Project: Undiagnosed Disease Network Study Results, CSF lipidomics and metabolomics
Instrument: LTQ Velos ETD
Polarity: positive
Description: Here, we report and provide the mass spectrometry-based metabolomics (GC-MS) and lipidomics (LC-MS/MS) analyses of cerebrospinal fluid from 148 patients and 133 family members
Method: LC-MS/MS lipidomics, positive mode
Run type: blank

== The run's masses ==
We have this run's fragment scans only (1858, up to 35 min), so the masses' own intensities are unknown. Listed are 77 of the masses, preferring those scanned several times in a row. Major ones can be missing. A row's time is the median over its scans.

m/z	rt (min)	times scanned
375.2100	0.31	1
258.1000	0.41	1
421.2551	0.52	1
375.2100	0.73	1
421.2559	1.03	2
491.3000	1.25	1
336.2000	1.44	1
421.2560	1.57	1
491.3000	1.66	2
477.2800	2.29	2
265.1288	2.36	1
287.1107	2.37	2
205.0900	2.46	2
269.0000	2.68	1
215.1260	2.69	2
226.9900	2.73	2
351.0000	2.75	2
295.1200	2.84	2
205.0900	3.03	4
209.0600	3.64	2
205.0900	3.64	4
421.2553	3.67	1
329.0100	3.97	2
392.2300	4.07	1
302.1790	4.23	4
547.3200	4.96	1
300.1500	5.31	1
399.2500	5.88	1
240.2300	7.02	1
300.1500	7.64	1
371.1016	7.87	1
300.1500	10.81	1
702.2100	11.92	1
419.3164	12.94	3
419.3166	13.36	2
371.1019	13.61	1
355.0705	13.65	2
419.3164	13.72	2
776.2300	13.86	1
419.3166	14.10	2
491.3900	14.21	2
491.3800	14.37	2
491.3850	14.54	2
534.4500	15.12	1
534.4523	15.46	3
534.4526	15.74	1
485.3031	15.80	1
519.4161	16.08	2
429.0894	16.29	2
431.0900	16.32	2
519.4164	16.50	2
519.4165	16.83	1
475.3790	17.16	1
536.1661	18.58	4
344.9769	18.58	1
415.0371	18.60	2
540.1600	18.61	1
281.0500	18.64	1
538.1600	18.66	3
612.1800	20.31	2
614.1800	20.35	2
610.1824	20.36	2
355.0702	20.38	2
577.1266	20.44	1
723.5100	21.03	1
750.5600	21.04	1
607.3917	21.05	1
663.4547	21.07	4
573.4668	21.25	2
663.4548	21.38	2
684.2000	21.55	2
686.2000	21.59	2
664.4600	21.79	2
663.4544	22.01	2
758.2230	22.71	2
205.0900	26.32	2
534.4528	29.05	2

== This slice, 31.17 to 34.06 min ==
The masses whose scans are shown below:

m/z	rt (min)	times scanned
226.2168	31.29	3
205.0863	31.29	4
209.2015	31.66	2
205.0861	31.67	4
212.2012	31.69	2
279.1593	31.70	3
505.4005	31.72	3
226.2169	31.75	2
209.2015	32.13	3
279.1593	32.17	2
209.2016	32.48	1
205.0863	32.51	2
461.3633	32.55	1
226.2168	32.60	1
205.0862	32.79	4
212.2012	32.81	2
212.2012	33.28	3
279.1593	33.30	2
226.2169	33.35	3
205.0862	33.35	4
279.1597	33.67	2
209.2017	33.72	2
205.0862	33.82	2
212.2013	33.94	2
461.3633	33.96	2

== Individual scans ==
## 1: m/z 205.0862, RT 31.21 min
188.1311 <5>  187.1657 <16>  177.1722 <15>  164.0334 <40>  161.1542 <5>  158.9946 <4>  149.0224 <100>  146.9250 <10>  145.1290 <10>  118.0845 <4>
Ion formula probably C12H13O3+.
Peak assignments:
  149.0224 C8H5O3+ (loss of C4H8)

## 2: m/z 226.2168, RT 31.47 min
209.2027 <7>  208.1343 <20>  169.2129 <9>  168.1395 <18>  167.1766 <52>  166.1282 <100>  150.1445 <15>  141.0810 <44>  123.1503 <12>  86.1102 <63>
Ion formula probably C14H28NO+. This scan alone may not settle the call.

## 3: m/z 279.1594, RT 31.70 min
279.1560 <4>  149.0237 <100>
C16H23O4+; most likely C16H22O4 as [M+H]+. No structure assigned. Class: Benzene and substituted derivatives.
Structure candidates for C16H22O4 [M+H]+, most likely first:
  Diisobutyl phthalate, CC(C)COC(=O)c1ccccc1C(=O)OCC(C)C (0.15)
  Dibutyl phthalate, CCCCOC(=O)c1ccccc1C(=O)OCCCC (0.07)
  Octyl hydrogen phthalate, CCCCCCCCOC(=O)c1ccccc1C(=O)O (0.06)
  none of these (0.72)
Peak assignments:
  149.0237 C8H5O3+

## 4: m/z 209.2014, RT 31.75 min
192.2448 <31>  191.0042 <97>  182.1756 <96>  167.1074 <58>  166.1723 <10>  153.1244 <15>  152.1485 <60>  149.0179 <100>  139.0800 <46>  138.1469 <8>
Ion formula probably C13H25N2+. This scan alone may not settle the call.

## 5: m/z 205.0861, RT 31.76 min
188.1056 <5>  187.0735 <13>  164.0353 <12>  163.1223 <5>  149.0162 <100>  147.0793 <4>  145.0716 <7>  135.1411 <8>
Ion formula probably C12H13O3+. This scan alone may not settle the call. Much of the strong signal is not assigned to this ion.

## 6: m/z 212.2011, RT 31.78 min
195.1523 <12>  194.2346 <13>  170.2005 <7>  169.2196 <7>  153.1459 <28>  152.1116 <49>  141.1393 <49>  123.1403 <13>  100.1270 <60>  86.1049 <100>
Ion formula probably C13H26NO+. This scan alone may not settle the call. Much of the strong signal is not assigned to this ion.

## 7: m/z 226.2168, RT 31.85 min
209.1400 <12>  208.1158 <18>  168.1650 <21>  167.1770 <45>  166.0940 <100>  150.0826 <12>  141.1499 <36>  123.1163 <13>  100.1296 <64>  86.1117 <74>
Ion formula probably C14H28NO+. This scan alone may not settle the call. Much of the strong signal is not assigned to this ion.

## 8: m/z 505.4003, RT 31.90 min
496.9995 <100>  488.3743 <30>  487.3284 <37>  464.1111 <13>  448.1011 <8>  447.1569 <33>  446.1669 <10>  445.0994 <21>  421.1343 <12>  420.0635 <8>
Ion formula probably C30H53N2O4+. This scan alone may not settle the call.

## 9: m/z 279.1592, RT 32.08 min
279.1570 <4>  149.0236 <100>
C16H23O4+; most likely C16H22O4 as [M+H]+. No structure assigned. Class: Benzene and substituted derivatives.
Structure candidates for C16H22O4 [M+H]+, most likely first:
  Octyl hydrogen phthalate, CCCCCCCCOC(=O)c1ccccc1C(=O)O (0.25)
  Diisobutyl phthalate, CC(C)COC(=O)c1ccccc1C(=O)OCC(C)C (0.05)
  Dibutyl phthalate, CCCCOC(=O)c1ccccc1C(=O)OCCCC (0.05)
  none of these (0.65)
Peak assignments:
  279.1570 precursor
  149.0236 C8H5O3+

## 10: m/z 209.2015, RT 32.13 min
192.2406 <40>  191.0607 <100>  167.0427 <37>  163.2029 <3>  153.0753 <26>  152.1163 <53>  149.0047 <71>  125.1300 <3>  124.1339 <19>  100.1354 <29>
Ion formula probably C13H25N2+. This scan alone may not settle the call.

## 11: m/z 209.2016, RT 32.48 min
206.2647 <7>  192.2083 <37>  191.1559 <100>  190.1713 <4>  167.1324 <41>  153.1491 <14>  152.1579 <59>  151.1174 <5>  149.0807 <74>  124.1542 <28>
Ion formula probably C13H25N2+. This scan alone may not settle the call.

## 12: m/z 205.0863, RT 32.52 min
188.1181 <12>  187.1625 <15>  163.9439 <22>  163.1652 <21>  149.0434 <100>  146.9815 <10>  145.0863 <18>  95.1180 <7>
Ion formula probably C12H13O3+. This scan alone may not settle the call. Much of the strong signal is not assigned to this ion.

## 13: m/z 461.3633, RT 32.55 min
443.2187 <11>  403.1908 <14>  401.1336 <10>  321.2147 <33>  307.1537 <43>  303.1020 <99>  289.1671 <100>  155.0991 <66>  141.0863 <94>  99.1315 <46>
Ion formula probably C29H49O4+. This scan alone may not settle the call. Much of the strong signal is not assigned to this ion.

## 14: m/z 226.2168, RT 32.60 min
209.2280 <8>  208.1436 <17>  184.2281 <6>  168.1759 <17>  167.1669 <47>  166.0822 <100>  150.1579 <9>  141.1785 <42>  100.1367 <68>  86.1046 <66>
Ion formula probably C14H28NO+. This scan alone may not settle the call. Much of the strong signal is not assigned to this ion.

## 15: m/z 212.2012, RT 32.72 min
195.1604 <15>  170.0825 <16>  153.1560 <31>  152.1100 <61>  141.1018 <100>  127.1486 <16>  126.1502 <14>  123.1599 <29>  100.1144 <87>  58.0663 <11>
Ion formula probably C13H26NO+.

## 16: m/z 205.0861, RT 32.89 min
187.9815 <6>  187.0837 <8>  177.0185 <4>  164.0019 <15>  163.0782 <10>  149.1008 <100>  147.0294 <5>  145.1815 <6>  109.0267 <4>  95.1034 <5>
Ion formula probably C12H13O3+. This scan alone may not settle the call. Much of the strong signal is not assigned to this ion.

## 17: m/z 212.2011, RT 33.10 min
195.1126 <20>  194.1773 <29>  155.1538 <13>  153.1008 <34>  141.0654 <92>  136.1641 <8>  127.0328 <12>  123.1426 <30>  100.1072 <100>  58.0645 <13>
Ion formula probably C13H26NO+.

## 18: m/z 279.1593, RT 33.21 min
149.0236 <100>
C16H23O4+; most likely C16H22O4 as [M+H]+. No structure assigned. Class: Benzene and substituted derivatives.
Structure candidates for C16H22O4 [M+H]+, most likely first:
  Diisobutyl phthalate, CC(C)COC(=O)c1ccccc1C(=O)OCC(C)C (0.15)
  Octyl hydrogen phthalate, CCCCCCCCOC(=O)c1ccccc1C(=O)O (0.06)
  Dibutyl phthalate, CCCCOC(=O)c1ccccc1C(=O)OCCCC (0.06)
  none of these (0.73)
Peak assignments:
  149.0236 C8H5O3+

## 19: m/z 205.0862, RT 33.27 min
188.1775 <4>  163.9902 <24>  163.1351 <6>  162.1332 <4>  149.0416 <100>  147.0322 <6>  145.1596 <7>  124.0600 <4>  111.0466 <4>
Reads as siloxane background ion. This scan alone may not settle the call.

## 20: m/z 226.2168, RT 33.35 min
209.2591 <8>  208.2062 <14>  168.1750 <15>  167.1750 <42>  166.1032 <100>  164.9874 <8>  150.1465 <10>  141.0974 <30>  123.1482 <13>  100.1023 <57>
Ion formula probably C14H28NO+. This scan alone may not settle the call. Much of the strong signal is not assigned to this ion.

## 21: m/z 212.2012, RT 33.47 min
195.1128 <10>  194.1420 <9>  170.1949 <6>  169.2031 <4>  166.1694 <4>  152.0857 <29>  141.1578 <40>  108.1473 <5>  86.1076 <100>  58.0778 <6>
Ion formula probably C13H26NO+.

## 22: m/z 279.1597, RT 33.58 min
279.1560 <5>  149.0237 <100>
C16H23O4+; most likely C16H22O4 as [M+H]+. No structure assigned. Class: Benzene and substituted derivatives.
Structure candidates for C16H22O4 [M+H]+, most likely first:
  Dibutyl phthalate, CCCCOC(=O)c1ccccc1C(=O)OCCCC (0.26)
  Diisobutyl phthalate, CC(C)COC(=O)c1ccccc1C(=O)OCC(C)C (0.06)
  Octyl hydrogen phthalate, CCCCCCCCOC(=O)c1ccccc1C(=O)O (0.06)
  none of these (0.62)
Peak assignments:
  149.0237 C8H5O3+

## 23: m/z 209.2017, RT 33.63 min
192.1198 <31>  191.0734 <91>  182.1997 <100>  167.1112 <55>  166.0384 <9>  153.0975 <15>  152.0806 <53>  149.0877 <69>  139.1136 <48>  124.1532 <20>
Ion formula probably C13H25N2+. This scan alone may not settle the call.

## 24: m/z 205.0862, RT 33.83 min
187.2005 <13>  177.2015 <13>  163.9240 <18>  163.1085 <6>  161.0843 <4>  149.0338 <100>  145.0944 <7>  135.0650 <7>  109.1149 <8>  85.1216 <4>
Ion formula probably C12H13O3+. This scan alone may not settle the call. Much of the strong signal is not assigned to this ion.

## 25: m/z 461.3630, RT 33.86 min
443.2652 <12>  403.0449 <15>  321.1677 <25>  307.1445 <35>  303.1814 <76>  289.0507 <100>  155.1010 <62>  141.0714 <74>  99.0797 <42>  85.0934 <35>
Ion formula probably C29H49O4+. This ion alone may not settle the call. Much of the strong signal is not assigned to this ion.

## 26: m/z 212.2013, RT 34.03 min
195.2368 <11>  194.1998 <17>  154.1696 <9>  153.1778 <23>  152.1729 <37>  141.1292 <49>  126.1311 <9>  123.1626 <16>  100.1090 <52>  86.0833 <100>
Ion formula probably C13H26NO+. Much of the strong signal is not assigned to this ion.

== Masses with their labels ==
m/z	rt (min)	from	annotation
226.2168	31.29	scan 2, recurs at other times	tentatively C14H28NO+ (perhaps background, or a peak's tail)
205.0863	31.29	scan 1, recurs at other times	tentatively C12H13O3+ (perhaps background, or a peak's tail)
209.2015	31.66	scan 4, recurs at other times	tentatively C13H25N2+ (perhaps background, or a peak's tail)
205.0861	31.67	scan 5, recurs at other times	tentatively C12H13O3+ (the spectrum may be mixed) (perhaps background, or a peak's tail)
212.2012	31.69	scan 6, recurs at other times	tentatively C13H26NO+ (the spectrum may be mixed) (perhaps background, or a peak's tail)
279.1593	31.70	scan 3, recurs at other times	probably C16H22O4 [M+H]+ (perhaps background, or a peak's tail)
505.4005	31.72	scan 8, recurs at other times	tentatively C30H53N2O4+ (perhaps background, or a peak's tail)
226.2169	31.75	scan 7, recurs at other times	tentatively C14H28NO+ (the spectrum may be mixed) (perhaps background, or a peak's tail)
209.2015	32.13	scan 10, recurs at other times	tentatively C13H25N2+ (perhaps background, or a peak's tail)
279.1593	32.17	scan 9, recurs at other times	probably C16H22O4 [M+H]+ (perhaps background, or a peak's tail)
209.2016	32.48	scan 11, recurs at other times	tentatively C13H25N2+ (perhaps background, or a peak's tail)
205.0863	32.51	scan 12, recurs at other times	tentatively C12H13O3+ (the spectrum may be mixed) (perhaps background, or a peak's tail)
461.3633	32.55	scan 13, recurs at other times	tentatively C29H49O4+ (the spectrum may be mixed) (perhaps background, or a peak's tail)
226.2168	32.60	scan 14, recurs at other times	tentatively C14H28NO+ (the spectrum may be mixed) (perhaps background, or a peak's tail)
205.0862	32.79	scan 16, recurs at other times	tentatively C12H13O3+ (the spectrum may be mixed) (perhaps background, or a peak's tail)
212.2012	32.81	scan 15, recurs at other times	tentatively C13H26NO+ (perhaps background, or a peak's tail)
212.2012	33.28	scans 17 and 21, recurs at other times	tentatively C13H26NO+ (perhaps background, or a peak's tail)
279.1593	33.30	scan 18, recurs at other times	probably C16H22O4 [M+H]+ (perhaps background, or a peak's tail)
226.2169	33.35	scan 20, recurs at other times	tentatively C14H28NO+ (the spectrum may be mixed) (perhaps background, or a peak's tail)
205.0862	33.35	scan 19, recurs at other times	probably a siloxane background ion (perhaps background, or a peak's tail)
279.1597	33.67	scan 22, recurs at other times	probably C16H22O4 [M+H]+ (perhaps background, or a peak's tail)
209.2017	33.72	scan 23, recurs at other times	tentatively C13H25N2+ (perhaps background, or a peak's tail)
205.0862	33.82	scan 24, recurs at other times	tentatively C12H13O3+ (the spectrum may be mixed) (perhaps background, or a peak's tail)
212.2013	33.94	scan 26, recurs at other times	tentatively C13H26NO+ (the spectrum may be mixed) (perhaps background, or a peak's tail)
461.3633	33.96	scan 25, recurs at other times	tentatively C29H49O4+ (the spectrum may be mixed) (perhaps background, or a peak's tail)